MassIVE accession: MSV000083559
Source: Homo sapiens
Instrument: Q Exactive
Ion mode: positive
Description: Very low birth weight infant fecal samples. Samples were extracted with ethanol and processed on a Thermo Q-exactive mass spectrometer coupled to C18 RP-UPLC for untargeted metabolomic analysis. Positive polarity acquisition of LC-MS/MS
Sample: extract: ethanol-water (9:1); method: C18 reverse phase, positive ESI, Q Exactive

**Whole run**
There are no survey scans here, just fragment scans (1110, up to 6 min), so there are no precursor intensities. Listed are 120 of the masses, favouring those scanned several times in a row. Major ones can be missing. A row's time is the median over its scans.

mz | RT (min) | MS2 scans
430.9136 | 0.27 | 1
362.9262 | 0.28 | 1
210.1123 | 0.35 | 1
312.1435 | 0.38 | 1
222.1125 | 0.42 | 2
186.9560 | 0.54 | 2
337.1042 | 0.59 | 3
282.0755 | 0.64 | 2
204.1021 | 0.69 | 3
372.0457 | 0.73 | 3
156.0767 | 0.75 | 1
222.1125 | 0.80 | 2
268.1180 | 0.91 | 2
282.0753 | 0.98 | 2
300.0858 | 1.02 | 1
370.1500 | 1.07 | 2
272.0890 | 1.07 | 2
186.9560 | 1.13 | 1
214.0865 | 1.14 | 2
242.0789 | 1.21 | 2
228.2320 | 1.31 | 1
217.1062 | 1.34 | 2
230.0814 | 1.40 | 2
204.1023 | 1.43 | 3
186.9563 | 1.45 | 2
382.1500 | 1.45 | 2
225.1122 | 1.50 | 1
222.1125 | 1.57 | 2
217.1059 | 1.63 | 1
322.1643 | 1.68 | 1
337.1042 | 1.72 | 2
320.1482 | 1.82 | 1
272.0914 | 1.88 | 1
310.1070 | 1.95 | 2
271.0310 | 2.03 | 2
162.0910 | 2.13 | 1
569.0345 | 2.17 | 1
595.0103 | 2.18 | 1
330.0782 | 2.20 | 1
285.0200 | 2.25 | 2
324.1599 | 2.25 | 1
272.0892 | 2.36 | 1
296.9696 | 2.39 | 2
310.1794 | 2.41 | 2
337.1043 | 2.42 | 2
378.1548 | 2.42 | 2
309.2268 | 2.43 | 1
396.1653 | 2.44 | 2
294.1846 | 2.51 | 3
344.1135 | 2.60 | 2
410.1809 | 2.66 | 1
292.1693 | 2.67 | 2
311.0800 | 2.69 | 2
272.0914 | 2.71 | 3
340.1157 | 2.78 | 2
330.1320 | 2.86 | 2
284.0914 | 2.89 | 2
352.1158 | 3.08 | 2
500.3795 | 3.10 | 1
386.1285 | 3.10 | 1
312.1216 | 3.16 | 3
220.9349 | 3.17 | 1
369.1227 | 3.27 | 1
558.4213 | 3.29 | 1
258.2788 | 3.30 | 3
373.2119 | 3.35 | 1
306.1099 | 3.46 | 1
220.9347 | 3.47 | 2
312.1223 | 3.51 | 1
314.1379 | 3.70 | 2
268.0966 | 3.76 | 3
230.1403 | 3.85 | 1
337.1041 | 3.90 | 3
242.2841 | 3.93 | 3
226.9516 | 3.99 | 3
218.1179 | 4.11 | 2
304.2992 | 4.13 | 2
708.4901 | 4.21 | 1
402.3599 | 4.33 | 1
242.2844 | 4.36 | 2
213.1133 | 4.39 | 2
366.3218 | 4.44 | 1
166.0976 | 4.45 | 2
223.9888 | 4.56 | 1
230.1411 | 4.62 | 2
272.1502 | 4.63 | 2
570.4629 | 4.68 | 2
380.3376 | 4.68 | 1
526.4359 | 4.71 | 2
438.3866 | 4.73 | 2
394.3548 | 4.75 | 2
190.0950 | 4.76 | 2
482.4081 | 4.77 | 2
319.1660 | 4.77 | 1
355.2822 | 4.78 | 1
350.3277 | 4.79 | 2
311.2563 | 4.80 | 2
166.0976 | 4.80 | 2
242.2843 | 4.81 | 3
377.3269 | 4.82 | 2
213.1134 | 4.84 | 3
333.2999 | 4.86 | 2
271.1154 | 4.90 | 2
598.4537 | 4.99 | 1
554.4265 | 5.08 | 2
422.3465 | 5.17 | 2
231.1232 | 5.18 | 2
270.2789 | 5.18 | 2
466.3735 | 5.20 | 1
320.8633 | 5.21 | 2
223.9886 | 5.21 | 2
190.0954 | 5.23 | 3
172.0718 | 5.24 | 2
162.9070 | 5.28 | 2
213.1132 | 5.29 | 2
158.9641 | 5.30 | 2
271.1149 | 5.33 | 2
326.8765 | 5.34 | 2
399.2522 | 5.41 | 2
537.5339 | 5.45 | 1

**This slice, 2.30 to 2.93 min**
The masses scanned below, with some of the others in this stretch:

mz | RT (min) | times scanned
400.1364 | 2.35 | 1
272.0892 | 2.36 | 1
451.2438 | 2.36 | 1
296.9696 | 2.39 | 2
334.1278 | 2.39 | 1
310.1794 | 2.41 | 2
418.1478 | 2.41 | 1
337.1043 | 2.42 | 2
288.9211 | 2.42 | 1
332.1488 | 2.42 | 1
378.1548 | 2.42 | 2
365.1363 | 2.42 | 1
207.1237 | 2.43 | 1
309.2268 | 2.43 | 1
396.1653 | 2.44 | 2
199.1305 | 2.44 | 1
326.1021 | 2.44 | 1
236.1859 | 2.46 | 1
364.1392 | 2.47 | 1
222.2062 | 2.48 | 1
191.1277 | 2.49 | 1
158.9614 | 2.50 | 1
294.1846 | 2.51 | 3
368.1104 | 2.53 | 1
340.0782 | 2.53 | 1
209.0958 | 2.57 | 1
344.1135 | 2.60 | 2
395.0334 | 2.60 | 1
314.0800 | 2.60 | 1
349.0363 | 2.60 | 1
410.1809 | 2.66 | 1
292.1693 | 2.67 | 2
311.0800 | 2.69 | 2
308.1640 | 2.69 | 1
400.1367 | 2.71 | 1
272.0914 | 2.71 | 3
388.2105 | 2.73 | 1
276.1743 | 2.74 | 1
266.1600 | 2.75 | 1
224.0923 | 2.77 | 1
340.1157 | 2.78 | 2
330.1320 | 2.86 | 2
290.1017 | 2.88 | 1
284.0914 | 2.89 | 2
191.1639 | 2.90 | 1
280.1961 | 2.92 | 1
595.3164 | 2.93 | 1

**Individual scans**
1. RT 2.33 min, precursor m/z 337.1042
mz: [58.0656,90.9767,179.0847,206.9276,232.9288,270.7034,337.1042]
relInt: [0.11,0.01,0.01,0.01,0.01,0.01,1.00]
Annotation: Tentative composition C15H22KO6+. This ion alone may not settle the call.

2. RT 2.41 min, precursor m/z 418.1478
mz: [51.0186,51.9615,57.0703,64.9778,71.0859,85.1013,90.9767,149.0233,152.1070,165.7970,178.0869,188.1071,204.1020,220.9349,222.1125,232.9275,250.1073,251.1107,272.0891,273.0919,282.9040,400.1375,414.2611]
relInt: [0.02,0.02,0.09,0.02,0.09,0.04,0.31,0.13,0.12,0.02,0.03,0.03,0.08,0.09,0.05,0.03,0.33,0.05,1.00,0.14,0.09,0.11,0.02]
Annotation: Ion C19H25NNaO8+, likely [M+Na]+ of C19H25NO8; structure open. This ion alone may not settle the call. (p = 0.79).
Peaks: 57.0703 C4H9+ | 71.0859 C5H11+ | 149.0233 C8H5O3+ | 152.1070 C9H14NO+ | 204.1020 C12H14NO2+ | 222.1125 C12H16NO3+ (loss of C7H9NaO5) | 250.1073 C13H16NO4+ (loss of C6H9NaO4) | 272.0891 C13H15NNaO4+ (loss of C6H10O4) | 400.1375 C19H23NNaO7+ (loss of H2O)

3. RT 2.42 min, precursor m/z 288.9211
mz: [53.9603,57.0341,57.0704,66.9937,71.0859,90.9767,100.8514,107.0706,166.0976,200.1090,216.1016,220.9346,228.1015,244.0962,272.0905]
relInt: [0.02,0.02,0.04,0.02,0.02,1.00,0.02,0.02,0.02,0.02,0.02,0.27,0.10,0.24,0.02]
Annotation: Reads as inorganic or metal-containing ion. This scan alone may not settle the call. (p = 0.75)

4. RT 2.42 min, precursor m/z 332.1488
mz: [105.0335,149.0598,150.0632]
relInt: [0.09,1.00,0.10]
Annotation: Tentatively Diethylene glycol dibenzoate, O=C(OCCOCCOC(=O)c1ccccc1)c1ccccc1 (C18H18O5, [M+NH4]+). (p = 0.64). Likely class: Benzene and substituted derivatives.
Peaks: 105.0335 C7H5O+ | 149.0598 C9H9O2+ (loss of C9H13NO3)
Possible structures for C18H18O5 [M+NH4]+ (probability): 0.64 Diethylene glycol dibenzoate, O=C(OCCOCCOC(=O)c1ccccc1)c1ccccc1 | 0.36 something else

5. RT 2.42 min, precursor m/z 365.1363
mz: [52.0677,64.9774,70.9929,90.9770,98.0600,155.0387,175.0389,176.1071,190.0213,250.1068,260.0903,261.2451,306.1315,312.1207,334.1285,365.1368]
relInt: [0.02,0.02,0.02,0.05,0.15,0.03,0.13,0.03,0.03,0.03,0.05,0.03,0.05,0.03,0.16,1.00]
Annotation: Tentative composition C20H22NaO5+. This ion alone may not settle the call.

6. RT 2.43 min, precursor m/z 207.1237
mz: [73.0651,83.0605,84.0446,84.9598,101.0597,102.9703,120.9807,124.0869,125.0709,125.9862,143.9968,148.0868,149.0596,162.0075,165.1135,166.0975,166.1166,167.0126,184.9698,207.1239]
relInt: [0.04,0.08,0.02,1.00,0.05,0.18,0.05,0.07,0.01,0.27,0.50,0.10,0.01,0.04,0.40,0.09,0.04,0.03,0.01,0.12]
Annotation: Composition C10H15N4O+; not identified further. This scan alone may not settle the call. Some main peaks are unassigned, so the spectrum may be mixed.

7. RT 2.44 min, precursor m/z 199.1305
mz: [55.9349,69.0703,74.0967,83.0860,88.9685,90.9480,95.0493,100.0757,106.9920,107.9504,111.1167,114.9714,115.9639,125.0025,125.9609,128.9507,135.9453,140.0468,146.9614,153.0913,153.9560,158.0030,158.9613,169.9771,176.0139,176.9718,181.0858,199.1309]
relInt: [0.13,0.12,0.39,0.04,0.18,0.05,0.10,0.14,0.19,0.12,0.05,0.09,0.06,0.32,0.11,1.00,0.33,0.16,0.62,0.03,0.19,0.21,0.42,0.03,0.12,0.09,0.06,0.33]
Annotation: Fragments with one fitting formula: 74.0967 C4H12N+. No confident formula. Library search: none.

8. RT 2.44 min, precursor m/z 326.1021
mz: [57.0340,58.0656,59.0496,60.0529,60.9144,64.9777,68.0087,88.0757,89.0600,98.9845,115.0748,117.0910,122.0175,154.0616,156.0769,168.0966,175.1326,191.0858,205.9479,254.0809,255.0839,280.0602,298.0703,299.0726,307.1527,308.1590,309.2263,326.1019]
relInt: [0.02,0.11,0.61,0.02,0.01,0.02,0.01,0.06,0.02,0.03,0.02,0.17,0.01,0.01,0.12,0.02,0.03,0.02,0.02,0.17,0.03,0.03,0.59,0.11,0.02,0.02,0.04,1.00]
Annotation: Ion C18H16NO5+, likely [M+H]+ of C18H15NO5; structure open. (p = 0.78).
Peaks: 58.0656 C3H8N+ | 59.0496 C3H7O+ | 254.0809 C15H12NO3+ (loss of C3H4O2) | 280.0602 C16H10NO4+ (loss of C2H6O) | 298.0703 C16H12NO5+ (loss of C2H4) | 326.1019 C18H16NO5+ precursor

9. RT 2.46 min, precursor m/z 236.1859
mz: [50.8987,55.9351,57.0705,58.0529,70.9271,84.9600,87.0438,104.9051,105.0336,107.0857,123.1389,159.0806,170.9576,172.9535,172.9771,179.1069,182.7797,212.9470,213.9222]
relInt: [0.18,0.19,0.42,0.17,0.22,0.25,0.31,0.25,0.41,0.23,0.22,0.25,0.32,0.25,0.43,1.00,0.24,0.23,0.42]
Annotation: Fragments with one fitting formula: 57.0705 C4H9+. No confident formula. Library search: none.

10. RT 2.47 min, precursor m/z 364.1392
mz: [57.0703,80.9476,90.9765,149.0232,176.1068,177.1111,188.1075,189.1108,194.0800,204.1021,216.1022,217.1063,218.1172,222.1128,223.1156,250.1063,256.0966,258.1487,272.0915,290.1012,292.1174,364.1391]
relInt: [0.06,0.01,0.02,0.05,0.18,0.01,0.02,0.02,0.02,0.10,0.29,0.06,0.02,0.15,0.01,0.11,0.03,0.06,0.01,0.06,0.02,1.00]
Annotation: Composition C18H22NO7+; not identified further. This scan alone may not settle the call. (p = 0.91).
Peaks: 57.0703 C4H9+ | 149.0232 C8H5O3+ | 176.1068 C11H14NO+ (loss of C7H8O6) | 188.1075 C12H14NO+ (loss of C6H8O6) | 194.0800 C10H12NO3+ (loss of C8H10O4) | 204.1021 C12H14NO2+ (loss of C6H8O5) | 216.1022 C13H14NO2+ (loss of C5H8O5) | 218.1172 C13H16NO2+ (loss of C5H6O5) | 222.1128 C12H16NO3+ (loss of C6H6O4) | 250.1063 C13H16NO4+ (loss of C5H6O3) | 256.0966 C15H14NO3+ (loss of C3H8O4) | 258.1487 C16H20NO2+ (loss of C2H2O5) | 272.0915 C15H14NO4+ (loss of C3H8O3) | 290.1012 C15H16NO5+ (loss of C3H6O2) | 292.1174 C15H18NO5+ (loss of C3H4O2) | 364.1391 C18H22NO7+ precursor

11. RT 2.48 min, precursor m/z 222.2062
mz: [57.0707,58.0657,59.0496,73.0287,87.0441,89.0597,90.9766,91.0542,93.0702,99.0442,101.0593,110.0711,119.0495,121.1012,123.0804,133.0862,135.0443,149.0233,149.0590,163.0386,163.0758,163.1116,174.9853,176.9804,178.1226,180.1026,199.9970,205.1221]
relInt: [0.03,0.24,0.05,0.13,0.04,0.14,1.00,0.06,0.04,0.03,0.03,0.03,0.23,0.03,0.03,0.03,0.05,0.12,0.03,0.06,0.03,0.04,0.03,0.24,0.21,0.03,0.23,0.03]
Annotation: No confident formula. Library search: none.

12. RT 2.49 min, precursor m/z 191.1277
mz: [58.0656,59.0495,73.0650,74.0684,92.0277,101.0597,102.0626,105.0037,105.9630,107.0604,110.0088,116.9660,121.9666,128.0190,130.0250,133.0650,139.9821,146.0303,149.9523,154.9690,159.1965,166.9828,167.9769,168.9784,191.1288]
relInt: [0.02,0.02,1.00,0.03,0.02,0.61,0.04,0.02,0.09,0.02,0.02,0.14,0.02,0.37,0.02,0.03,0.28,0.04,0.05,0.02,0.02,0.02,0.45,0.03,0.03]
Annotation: Ion C9H19O4+, likely [M+H]+ of C9H18O4; structure open. (p = 0.88).
Peaks: 73.0650 C4H9O+ (loss of C5H10O3) | 101.0597 C5H9O2+ (loss of C4H10O2) | 191.1288 C9H19O4+ precursor
Possible structures for C9H18O4 [M+H]+ (probability): 0.24 1-(1-methoxypropan-2-yloxy)propan-2-yl acetate, COCC(C)OCC(C)OC(C)=O | 0.76 something else

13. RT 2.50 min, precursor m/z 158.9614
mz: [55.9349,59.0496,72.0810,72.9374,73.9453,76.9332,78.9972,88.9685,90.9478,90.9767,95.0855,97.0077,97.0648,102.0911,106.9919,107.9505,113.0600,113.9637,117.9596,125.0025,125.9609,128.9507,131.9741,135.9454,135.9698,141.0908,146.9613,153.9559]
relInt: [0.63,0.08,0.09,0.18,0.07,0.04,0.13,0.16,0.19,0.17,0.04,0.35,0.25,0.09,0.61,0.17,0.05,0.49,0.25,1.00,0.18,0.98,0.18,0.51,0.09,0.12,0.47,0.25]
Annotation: Reads as salt cluster ion. (p = 0.80)

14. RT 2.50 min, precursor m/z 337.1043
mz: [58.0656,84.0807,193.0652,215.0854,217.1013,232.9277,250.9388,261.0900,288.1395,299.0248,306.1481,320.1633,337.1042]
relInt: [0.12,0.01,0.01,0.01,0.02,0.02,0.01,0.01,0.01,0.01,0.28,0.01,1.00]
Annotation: Appears at about the same time as scan 4, and the two masses fit one molecule, C18H18O5, as [M+NH4]+ there and [M+Na]+ here. So this ion is probably C18H18NaO5+.

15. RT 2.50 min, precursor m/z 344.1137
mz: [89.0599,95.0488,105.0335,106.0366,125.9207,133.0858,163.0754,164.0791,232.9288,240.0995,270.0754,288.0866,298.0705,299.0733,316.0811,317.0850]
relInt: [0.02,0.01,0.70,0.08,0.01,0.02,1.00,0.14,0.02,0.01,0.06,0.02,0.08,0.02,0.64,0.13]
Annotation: Tentative composition C18H18NO6+. This scan alone may not settle the call. (p = 0.64).
Peaks: 105.0335 C7H5O+ | 163.0754 C10H11O2+ (loss of C8H7NO4) | 270.0754 C15H12NO4+ (loss of C3H6O2) | 298.0705 C16H12NO5+ (loss of C2H6O) | 316.0811 C16H14NO6+ (loss of C2H4)

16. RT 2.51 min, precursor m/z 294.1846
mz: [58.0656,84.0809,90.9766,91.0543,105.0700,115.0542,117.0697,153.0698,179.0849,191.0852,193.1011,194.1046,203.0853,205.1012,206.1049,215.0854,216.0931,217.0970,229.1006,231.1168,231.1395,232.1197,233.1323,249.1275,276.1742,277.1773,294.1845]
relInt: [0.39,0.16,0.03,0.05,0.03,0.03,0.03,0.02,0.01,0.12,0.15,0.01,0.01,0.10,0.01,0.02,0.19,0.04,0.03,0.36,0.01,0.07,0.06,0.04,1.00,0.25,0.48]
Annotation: [M+H]+ of C20H23NO, probably E-10-Hydroxyamitriptyline, CN(C)CCC=C1c2ccccc2CC(O)c2ccccc21. (p = 0.73). Likely class: Dibenzocycloheptenes.
Peaks: 58.0656 C3H8N+ dimethyliminium | 84.0809 C5H10N+ | 91.0543 C7H7+ benzyl/tropylium | 191.0852 C15H11+ (loss of C5H13NO) | 193.1011 C15H13+ (loss of C5H11NO) | 205.1012 C16H13+ (loss of C4H11NO) | 216.0931 C17H12+• | 231.1168 C18H15+ | 233.1323 C18H17+ (loss of C2H7NO) | 276.1742 C20H22N+ (loss of H2O) | 294.1845 C20H24NO+ precursor
Possible structures for C20H23NO [M+H]+ (probability): 0.73 E-10-Hydroxyamitriptyline, CN(C)CCC=C1c2ccccc2CC(O)c2ccccc21 | 0.05 CN(C)CCCC1(O)c2ccccc2C=Cc2ccccc21 | 0.22 something else

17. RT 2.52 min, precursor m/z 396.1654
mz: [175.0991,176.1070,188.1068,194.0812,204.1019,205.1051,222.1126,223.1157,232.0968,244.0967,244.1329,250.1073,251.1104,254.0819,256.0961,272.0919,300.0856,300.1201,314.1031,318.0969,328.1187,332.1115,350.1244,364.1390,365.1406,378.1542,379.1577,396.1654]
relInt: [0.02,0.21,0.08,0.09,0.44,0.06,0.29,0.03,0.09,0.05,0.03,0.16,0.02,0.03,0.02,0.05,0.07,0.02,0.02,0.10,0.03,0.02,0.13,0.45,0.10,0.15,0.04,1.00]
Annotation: Elutes with scan 2, and the two masses fit one molecule, C19H25NO8, as [M+Na]+ there and [M+H]+ here. So this ion is probably C19H26NO8+.
Peaks: 176.1070 C11H14NO+ | 188.1068 C12H14NO+ | 194.0812 C10H12NO3+ | 204.1019 C12H14NO2+ (loss of C7H12O6) | 222.1126 C12H16NO3+ (loss of C7H10O5) | 232.0968 C13H14NO3+ (loss of C6H12O5) | 244.0967 C14H14NO3+ (loss of C5H12O5) | 244.1329 C15H18NO2+ (loss of C4H8O6) | 250.1073 C13H16NO4+ (loss of C6H10O4) | 300.0856 C16H14NO5+ | 314.1031 C17H16NO5+ | 318.0969 C16H16NO6+ | 328.1187 C18H18NO5+ | 350.1244 C17H20NO7+ (loss of C2H6O) | 364.1390 C18H22NO7+ (loss of CH4O) | 378.1542 C19H24NO7+ (loss of H2O) | 396.1654 C19H26NO8+ precursor

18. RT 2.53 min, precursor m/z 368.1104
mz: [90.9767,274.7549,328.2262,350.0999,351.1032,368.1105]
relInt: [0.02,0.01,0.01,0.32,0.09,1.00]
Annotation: Tentative composition C18H19NNaO6+. (p = 0.76).
Peaks: 350.0999 C18H17NNaO5+ (loss of H2O) | 368.1105 C18H19NNaO6+ precursor

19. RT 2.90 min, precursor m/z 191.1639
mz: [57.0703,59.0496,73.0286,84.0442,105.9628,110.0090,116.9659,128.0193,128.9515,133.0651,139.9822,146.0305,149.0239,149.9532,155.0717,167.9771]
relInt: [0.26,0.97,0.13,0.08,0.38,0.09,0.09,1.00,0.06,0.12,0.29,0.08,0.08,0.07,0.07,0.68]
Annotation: Ion C10H23O3+, likely [M+H]+ of C10H22O3; structure open.

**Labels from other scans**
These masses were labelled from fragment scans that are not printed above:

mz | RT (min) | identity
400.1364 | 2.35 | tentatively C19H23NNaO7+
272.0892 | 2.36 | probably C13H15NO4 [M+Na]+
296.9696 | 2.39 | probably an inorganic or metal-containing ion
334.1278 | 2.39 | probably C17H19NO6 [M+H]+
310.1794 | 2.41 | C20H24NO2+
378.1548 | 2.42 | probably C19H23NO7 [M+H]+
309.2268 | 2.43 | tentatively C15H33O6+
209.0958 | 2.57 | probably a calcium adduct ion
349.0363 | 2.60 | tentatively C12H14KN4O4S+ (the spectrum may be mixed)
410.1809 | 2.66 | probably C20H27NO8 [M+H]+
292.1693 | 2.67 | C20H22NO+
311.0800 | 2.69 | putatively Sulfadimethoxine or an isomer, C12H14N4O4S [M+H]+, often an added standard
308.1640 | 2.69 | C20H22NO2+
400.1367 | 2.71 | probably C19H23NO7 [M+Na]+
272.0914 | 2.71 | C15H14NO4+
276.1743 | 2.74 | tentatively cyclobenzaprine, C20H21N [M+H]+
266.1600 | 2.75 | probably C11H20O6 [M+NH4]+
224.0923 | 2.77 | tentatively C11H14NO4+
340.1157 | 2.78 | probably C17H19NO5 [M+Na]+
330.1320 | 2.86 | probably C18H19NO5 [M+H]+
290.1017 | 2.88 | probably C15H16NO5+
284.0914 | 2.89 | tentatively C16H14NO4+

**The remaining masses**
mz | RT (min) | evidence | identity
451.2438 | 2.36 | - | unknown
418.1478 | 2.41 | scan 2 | probably C19H25NO8 [M+Na]+
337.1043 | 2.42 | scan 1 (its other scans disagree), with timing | tentatively C15H22KO6+, though it may just be [M+Na]+ of the molecule that gives 332.1488 (tentatively Diethylene glycol dibenzoate), usually a lab contaminant
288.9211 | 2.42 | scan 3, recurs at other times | probably an inorganic or metal-containing ion (perhaps background, or a peak's tail)
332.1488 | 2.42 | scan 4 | tentatively Diethylene glycol dibenzoate, C18H18O5 [M+NH4]+, usually a lab contaminant
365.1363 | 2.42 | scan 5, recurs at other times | tentatively C20H22NaO5+ (perhaps background, or a peak's tail)
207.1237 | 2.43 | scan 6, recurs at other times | probably C10H15N4O+ (the spectrum may be mixed) (perhaps background, or a peak's tail)
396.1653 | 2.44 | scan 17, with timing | probably [M+H]+ of the molecule that gives 418.1478 (C19H25NO8)
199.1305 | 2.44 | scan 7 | unknown
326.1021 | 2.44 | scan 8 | probably C18H15NO5 [M+H]+
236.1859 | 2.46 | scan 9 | unknown
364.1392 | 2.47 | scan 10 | probably C18H22NO7+
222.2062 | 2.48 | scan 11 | unknown
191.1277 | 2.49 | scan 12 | probably C9H18O4 [M+H]+
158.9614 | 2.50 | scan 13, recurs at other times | probably a salt cluster ion (perhaps background, or a peak's tail)
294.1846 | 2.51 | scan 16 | likely E-10-Hydroxyamitriptyline, C20H23NO [M+H]+
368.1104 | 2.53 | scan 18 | tentatively C18H19NNaO6+
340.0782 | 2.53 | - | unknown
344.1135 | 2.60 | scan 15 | tentatively C18H18NO6+
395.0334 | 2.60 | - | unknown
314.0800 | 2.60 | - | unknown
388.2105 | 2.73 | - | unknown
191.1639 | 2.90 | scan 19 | probably C10H22O3 [M+H]+
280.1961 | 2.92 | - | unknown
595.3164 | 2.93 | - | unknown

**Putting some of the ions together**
- At 2.41 min, 2 masses probably come from one molecule, C19H25NO8: 418.1478 [M+Na]+ and 396.1653 [M+H]+.